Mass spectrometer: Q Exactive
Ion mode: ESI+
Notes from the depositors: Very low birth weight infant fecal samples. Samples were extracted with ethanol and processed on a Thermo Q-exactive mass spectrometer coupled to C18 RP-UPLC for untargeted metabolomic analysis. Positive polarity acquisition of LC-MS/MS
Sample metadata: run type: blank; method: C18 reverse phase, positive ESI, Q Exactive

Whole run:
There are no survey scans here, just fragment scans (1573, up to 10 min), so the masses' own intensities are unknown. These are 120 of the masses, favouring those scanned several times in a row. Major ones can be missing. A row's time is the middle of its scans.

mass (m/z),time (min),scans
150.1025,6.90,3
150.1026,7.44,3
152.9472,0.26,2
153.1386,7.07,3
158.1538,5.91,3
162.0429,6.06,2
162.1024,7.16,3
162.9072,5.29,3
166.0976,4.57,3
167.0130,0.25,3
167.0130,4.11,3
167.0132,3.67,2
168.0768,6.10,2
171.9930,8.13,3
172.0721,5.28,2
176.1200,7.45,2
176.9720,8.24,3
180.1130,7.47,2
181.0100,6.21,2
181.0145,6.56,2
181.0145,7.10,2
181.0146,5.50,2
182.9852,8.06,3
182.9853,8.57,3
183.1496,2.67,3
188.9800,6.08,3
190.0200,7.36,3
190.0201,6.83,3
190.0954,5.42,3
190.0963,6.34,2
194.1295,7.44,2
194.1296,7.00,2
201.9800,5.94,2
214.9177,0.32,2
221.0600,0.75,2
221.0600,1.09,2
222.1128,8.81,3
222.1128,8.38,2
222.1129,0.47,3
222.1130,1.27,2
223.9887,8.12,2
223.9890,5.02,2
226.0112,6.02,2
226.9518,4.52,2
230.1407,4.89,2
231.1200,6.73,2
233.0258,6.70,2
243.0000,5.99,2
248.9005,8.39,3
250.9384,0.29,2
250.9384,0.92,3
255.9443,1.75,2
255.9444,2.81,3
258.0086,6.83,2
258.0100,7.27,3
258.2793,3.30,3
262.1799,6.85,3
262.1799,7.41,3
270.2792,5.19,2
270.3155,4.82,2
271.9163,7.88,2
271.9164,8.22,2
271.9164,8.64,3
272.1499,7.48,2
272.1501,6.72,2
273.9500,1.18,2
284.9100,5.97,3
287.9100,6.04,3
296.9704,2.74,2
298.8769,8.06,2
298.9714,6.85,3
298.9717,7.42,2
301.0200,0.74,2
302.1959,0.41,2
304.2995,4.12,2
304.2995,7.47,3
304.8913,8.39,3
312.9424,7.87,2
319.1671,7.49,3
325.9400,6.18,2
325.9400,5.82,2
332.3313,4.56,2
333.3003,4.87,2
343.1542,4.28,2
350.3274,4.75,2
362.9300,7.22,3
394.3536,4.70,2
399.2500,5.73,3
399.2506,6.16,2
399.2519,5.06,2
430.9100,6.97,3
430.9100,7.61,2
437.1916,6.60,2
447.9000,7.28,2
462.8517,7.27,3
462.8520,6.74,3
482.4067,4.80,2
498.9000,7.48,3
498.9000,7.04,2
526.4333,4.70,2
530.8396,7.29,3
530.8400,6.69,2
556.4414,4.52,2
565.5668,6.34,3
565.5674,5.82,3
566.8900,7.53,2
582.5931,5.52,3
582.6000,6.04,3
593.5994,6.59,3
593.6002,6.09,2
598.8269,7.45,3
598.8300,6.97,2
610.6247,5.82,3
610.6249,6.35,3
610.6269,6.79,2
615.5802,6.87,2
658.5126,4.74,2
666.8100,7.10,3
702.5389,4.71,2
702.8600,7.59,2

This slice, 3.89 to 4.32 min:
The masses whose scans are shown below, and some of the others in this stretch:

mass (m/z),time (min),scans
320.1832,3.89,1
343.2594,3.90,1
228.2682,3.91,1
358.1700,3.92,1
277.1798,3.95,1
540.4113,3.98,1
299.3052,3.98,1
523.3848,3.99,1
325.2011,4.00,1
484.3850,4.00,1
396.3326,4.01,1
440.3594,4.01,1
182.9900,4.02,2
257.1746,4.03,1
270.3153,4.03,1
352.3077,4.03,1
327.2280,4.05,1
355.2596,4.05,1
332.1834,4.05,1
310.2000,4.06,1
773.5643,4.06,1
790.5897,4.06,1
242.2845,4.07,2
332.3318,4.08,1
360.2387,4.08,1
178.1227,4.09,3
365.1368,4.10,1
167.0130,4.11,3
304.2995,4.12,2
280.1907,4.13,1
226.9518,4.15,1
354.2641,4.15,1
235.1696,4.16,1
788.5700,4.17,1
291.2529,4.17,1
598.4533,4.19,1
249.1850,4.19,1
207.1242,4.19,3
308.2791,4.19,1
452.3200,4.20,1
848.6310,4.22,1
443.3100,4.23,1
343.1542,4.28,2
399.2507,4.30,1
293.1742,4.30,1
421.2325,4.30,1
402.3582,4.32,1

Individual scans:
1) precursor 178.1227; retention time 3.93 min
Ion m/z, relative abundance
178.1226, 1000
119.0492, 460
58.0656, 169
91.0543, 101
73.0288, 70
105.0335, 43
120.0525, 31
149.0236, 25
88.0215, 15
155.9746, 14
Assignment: The ion is C11H16NO+.
Candidates for C11H16NO [M]+, with the chance of each:
  (3-formylphenyl)methyl-trimethylazanium, C[N+](C)(C)Cc1cccc(C=O)c1, p=0.34
  (2-formylphenyl)methyl-trimethylazanium, C[N+](C)(C)Cc1ccccc1C=O, p=0.27
  trimethyl(phenacyl)azanium, C[N+](C)(C)CC(=O)c1ccccc1, p=0.16
  (4-formylphenyl)methyl-trimethylazanium, C[N+](C)(C)Cc1ccc(C=O)cc1, p=0.04
  something else, p=0.19
Fragment ions:
  178.1226 C11H16NO+ precursor
  119.0492 C8H7O+ loss of C3H9N
  105.0335 C7H5O+ loss of C4H11N
  91.0543 C7H7+ loss of C4H9NO
  58.0656 C3H8N+

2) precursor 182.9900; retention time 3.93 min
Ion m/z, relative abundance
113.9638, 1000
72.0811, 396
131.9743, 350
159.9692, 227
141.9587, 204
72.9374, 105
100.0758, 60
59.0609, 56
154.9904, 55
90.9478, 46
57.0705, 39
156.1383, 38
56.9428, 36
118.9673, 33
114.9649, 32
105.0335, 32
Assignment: Reads as inorganic or metal-containing ion. A better scan would help confirm this.

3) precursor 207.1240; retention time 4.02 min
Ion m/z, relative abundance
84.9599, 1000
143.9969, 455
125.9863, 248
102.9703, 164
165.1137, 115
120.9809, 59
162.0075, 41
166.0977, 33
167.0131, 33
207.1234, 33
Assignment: Best ion formula, uncertain: C10H15N4O+. The call may need more than this one scan. Some main peaks are unassigned, so the spectrum may be mixed.

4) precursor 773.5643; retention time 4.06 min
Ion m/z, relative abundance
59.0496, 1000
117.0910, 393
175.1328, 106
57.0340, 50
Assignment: Likely CC(O)COC(C)COC(C)COC(C)COC(C)COC(C)COC(C)COC(C)COC(C)COC(C)COC(C)COC(C)COC(C)CO (C39H80O14, [M+H]+).
Candidates for C39H80O14 [M+H]+, with the chance of each:
  CC(O)COC(C)COC(C)COC(C)COC(C)COC(C)COC(C)COC(C)COC(C)COC(C)COC(C)COC(C)COC(C)CO, p=0.77
  something else, p=0.23
Fragment ions:
  175.1328 C9H19O3+
  117.0910 C6H13O2+
  59.0496 C3H7O+
  57.0340 C3H5O+

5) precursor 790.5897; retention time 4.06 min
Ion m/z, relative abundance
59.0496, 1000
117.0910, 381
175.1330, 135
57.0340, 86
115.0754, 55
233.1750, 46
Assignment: Appears at about the same time as scan 4, and together they fit one molecule, C39H80O14, as [M+H]+ there and [M+NH4]+ here. Likely CC(O)COC(C)COC(C)COC(C)COC(C)COC(C)COC(C)COC(C)COC(C)COC(C)COC(C)COC(C)COC(C)CO (C39H80O14, [M+NH4]+). Likely class: Organooxygen compounds.
Candidates for C39H80O14 [M+NH4]+, with the chance of each:
  CC(O)COC(C)COC(C)COC(C)COC(C)COC(C)COC(C)COC(C)COC(C)COC(C)COC(C)COC(C)COC(C)CO, p=0.77
  something else, p=0.23
Fragment ions:
  233.1750 C12H25O4+
  175.1330 C9H19O3+
  117.0910 C6H13O2+
  115.0754 C6H11O2+
  59.0496 C3H7O+
  57.0340 C3H5O+

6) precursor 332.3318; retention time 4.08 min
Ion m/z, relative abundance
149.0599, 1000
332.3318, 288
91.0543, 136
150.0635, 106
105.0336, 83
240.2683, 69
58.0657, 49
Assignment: The ion is C23H42N+. Some main peaks are unassigned, so the spectrum may be mixed.

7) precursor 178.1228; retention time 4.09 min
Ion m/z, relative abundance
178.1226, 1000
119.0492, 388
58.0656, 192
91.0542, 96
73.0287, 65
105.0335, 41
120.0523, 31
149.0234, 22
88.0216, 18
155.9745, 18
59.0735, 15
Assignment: The ion is C11H16NO+.
Candidates for C11H16NO [M]+, with the chance of each:
  (3-formylphenyl)methyl-trimethylazanium, C[N+](C)(C)Cc1cccc(C=O)c1, p=0.34
  (2-formylphenyl)methyl-trimethylazanium, C[N+](C)(C)Cc1ccccc1C=O, p=0.27
  trimethyl(phenacyl)azanium, C[N+](C)(C)CC(=O)c1ccccc1, p=0.16
  (4-formylphenyl)methyl-trimethylazanium, C[N+](C)(C)Cc1ccc(C=O)cc1, p=0.04
  something else, p=0.19
Fragment ions:
  178.1226 C11H16NO+ precursor
  119.0492 C8H7O+ loss of C3H9N
  105.0335 C7H5O+ loss of C4H11N
  91.0542 C7H7+ loss of C4H9NO
  58.0656 C3H8N+

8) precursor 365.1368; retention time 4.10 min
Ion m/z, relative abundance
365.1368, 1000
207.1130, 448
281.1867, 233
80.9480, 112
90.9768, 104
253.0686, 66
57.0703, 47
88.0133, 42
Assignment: Best ion formula, uncertain: C20H22NaO5+. Another ion of the same compound would help confirm this.

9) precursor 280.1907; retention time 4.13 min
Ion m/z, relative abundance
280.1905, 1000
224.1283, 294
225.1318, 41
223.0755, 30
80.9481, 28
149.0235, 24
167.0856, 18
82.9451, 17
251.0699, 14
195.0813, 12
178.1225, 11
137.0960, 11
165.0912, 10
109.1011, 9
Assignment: Best ion formula, uncertain: C16H26NO3+.
Fragment ions:
  280.1905 C16H26NO3+ precursor
  224.1283 C12H18NO3+ loss of C4H8
  167.0856 C13H11+
  149.0235 C8H5O3+

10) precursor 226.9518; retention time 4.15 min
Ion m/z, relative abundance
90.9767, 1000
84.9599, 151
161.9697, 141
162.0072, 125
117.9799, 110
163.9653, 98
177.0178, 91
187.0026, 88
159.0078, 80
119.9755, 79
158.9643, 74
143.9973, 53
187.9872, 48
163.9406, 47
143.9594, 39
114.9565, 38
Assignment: Reads as salt cluster ion.

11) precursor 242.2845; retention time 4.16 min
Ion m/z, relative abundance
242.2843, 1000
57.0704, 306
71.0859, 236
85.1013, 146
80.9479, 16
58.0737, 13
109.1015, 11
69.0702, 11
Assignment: The ion is C16H36N+.
Fragment ions:
  242.2843 C16H36N+ precursor
  85.1013 C6H13+
  71.0859 C5H11+
  57.0704 C4H9+

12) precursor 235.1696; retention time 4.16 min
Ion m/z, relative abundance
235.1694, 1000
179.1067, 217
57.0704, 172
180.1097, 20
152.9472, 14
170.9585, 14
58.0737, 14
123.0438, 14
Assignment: Likely 3,5-Ditert-butyl-4-hydroxybenzaldehyde, CC(C)(C)c1cc(C=O)cc(C(C)(C)C)c1O (C15H22O2, [M+H]+).
Candidates for C15H22O2 [M+H]+, with the chance of each:
  3,5-Ditert-butyl-4-hydroxybenzaldehyde, CC(C)(C)c1cc(C=O)cc(C(C)(C)C)c1O, p=0.88
  3,5-Di-tert-butylsalicylaldehyde, CC(C)(C)c1cc(C=O)c(O)c(C(C)(C)C)c1, p=0.06
  something else, p=0.06
Fragment ions:
  235.1694 C15H23O2+ precursor
  179.1067 C11H15O2+ loss of C4H8
  123.0438 C7H7O2+
  57.0704 C4H9+

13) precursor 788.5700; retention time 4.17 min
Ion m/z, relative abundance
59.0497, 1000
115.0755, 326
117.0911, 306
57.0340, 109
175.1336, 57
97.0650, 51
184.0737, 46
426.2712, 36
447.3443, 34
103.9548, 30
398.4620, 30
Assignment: Best ion formula, uncertain: C39H82NO14+.
Fragment ions:
  175.1336 C9H19O3+
  117.0911 C6H13O2+
  115.0755 C6H11O2+
  97.0650 C6H9O+
  59.0497 C3H7O+
  57.0340 C3H5O+

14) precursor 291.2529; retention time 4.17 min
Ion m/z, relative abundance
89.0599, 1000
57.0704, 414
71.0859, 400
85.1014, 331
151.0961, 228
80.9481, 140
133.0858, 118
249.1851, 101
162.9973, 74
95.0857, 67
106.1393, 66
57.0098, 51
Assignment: Likely 2-[2-(2-decoxyethoxy)ethoxy]ethanol, CCCCCCCCCCOCCOCCOCCO or a close isomer (C16H34O4, [M+H]+). Likely class: Organooxygen compounds.
Fragment ions:
  151.0961 C6H15O4+
  95.0857 C7H11+
  85.1014 C6H13+
  71.0859 C5H11+
  57.0704 C4H9+

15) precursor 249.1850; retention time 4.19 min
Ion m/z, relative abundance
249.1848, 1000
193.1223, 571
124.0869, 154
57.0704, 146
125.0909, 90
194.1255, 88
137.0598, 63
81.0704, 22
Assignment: Likely 3',5'-Bis(tert-butyl)-4'-hydroxyacetophenone, CC(=O)c1cc(C(C)(C)C)c(O)c(C(C)(C)C)c1 (C16H24O2, [M+H]+).
Candidates for C16H24O2 [M+H]+, with the chance of each:
  3',5'-Bis(tert-butyl)-4'-hydroxyacetophenone, CC(=O)c1cc(C(C)(C)C)c(O)c(C(C)(C)C)c1, p=0.71
  methyl 3,5-ditert-butylbenzoate, COC(=O)c1cc(C(C)(C)C)cc(C(C)(C)C)c1, p=0.06
  3,5-ditert-butyl-2-methoxybenzaldehyde, COc1c(C=O)cc(C(C)(C)C)cc1C(C)(C)C, p=0.04
  something else, p=0.19
Fragment ions:
  249.1848 C16H25O2+ precursor
  193.1223 C12H17O2+ loss of C4H8
  137.0598 C8H9O2+
  57.0704 C4H9+

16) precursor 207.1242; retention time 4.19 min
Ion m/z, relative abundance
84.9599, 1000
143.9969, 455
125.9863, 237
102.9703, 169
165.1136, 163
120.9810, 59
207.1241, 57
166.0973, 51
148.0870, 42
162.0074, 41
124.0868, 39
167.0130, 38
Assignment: The ion is C10H15N4O+. Another ion of the same compound would help confirm this. Some main peaks are unassigned, so the spectrum may be mixed.

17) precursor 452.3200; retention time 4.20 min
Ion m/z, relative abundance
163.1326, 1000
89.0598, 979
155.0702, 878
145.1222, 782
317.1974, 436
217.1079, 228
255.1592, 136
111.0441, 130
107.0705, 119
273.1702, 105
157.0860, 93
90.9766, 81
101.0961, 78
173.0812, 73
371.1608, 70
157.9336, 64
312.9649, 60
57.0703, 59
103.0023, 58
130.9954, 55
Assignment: Tentatively Bis[2-(2-butoxyethoxy)ethyl] hexandioate, CCCCOCCOCCOC(=O)CCCCC(=O)OCCOCCOCCCC (C22H42O8, [M+NH4]+).
Candidates for C22H42O8 [M+NH4]+, with the chance of each:
  Bis[2-(2-butoxyethoxy)ethyl] hexandioate, CCCCOCCOCCOC(=O)CCCCC(=O)OCCOCCOCCCC, p=0.70
  bis[2-(2-butoxyethoxy)ethyl] 2-propylpropanedioate, CCCCOCCOCCOC(=O)C(CCC)C(=O)OCCOCCOCCCC, p=0.03
  something else, p=0.27
Fragment ions:
  217.1079 C10H17O5+
  173.0812 C8H13O4+
  163.1326 C8H19O3+
  157.0860 C8H13O3+
  155.0702 C8H11O3+
  145.1222 C8H17O2+
  111.0441 C6H7O2+
  107.0705 C4H11O3+
  103.0023 C3H3O4+
  101.0961 C6H13O+
  89.0598 C4H9O2+
  57.0703 C4H9+

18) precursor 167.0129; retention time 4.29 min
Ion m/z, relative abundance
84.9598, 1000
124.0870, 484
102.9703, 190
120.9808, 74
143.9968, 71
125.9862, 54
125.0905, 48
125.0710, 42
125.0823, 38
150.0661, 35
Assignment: Probably not a sample metabolite as such: calcium adduct ion, CaC5H7N2O2+.

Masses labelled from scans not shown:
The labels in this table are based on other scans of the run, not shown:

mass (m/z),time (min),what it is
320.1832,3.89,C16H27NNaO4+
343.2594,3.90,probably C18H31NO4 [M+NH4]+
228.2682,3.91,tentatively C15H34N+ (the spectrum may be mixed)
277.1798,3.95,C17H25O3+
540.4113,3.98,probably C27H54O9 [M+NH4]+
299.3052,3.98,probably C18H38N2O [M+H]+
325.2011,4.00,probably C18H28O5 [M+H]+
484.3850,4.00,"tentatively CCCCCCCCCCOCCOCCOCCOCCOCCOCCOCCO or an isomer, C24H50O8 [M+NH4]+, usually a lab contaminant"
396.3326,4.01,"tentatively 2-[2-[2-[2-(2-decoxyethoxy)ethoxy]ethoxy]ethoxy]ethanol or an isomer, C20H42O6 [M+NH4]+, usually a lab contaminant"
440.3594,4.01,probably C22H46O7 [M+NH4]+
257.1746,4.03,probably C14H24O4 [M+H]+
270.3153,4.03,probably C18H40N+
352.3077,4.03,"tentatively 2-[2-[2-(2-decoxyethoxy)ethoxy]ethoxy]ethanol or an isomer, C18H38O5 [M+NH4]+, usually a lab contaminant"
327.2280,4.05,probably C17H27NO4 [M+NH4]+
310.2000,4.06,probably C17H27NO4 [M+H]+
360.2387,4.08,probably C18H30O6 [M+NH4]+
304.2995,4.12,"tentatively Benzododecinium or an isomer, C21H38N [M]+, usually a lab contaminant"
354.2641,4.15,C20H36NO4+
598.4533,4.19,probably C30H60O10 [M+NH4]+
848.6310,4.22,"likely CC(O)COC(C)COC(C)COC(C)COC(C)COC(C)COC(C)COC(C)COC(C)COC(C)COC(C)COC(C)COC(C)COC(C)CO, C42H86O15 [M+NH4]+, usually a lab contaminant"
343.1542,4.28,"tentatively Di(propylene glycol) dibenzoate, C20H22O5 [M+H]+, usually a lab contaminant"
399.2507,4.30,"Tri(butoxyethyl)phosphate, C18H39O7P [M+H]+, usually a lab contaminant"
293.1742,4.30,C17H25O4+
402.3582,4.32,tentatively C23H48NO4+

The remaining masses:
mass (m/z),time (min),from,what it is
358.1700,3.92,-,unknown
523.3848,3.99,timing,probably [M+H]+ of the molecule that gives 540.4113 (C27H54O9)
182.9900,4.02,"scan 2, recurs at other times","probably an inorganic or metal-containing ion (perhaps background, or a peak's tail)"
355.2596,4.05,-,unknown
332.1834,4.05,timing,probably [M+Na]+ of the molecule that gives 327.2280 (C17H27NO4)
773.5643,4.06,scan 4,"likely CC(O)COC(C)COC(C)COC(C)COC(C)COC(C)COC(C)COC(C)COC(C)COC(C)COC(C)COC(C)COC(C)CO, C39H80O14 [M+H]+, usually a lab contaminant"
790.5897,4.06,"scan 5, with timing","probably [M+NH4]+ of the molecule that gives 773.5643 (C39H80O14), usually a lab contaminant"
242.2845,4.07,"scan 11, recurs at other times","C16H36N+ (perhaps background, or a peak's tail)"
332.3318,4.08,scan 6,probably C23H42N+ (the spectrum may be mixed)
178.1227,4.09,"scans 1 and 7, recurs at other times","C11H16NO+ (perhaps background, or a peak's tail)"
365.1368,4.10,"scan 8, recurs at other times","tentatively C20H22NaO5+ (perhaps background, or a peak's tail)"
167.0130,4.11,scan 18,probably a calcium adduct ion
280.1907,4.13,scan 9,tentatively C16H26NO3+
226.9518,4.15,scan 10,probably a salt cluster ion
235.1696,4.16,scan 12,"likely 3,5-Ditert-butyl-4-hydroxybenzaldehyde, C15H22O2 [M+H]+, usually a lab contaminant"
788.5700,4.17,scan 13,tentatively C39H82NO14+
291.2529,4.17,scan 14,"likely 2-[2-(2-decoxyethoxy)ethoxy]ethanol or an isomer, C16H34O4 [M+H]+, usually a lab contaminant"
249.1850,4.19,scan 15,"likely 3',5'-Bis(tert-butyl)-4'-hydroxyacetophenone, C16H24O2 [M+H]+, usually a lab contaminant"
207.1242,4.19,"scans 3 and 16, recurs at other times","tentatively C10H15N4O+ (the spectrum may be mixed) (perhaps background, or a peak's tail)"
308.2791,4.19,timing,"probably [M+NH4]+ of the molecule that gives 291.2529 (likely 2-[2-(2-decoxyethoxy)ethoxy]ethanol or an isomer), usually a lab contaminant"
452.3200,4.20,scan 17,"tentatively Bis[2-(2-butoxyethoxy)ethyl] hexandioate, C22H42O8 [M+NH4]+, usually a lab contaminant"
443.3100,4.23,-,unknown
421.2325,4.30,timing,"probably [M+Na]+ of the molecule that gives 399.2507 (Tri(butoxyethyl)phosphate), usually a lab contaminant"

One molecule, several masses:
- At 3.98 min, 2 masses probably come from one molecule, C27H54O9: 540.4113 [M+NH4]+ and 523.3848 [M+H]+.
- At 4.05 min, 2 masses probably come from one molecule, C17H27NO4: 327.2280 [M+NH4]+ and 332.1834 [M+Na]+.
- At 4.06 min, 2 masses probably come from one molecule, likely CC(O)COC(C)COC(C)COC(C)COC(C)COC(C)COC(C)COC(C)COC(C)COC(C)COC(C)COC(C)COC(C)CO (C39H80O14), usually a lab contaminant: 773.5643 [M+H]+ and 790.5897 [M+NH4]+.
- At 4.17 min, 2 masses probably come from one molecule, likely 2-[2-(2-decoxyethoxy)ethoxy]ethanol or an isomer (C16H34O4), usually a lab contaminant: 291.2529 [M+H]+ and 308.2791 [M+NH4]+.
- At 4.30 min, 2 masses probably come from one molecule, Tri(butoxyethyl)phosphate (C18H39O7P), usually a lab contaminant: 399.2507 [M+H]+ and 421.2325 [M+Na]+.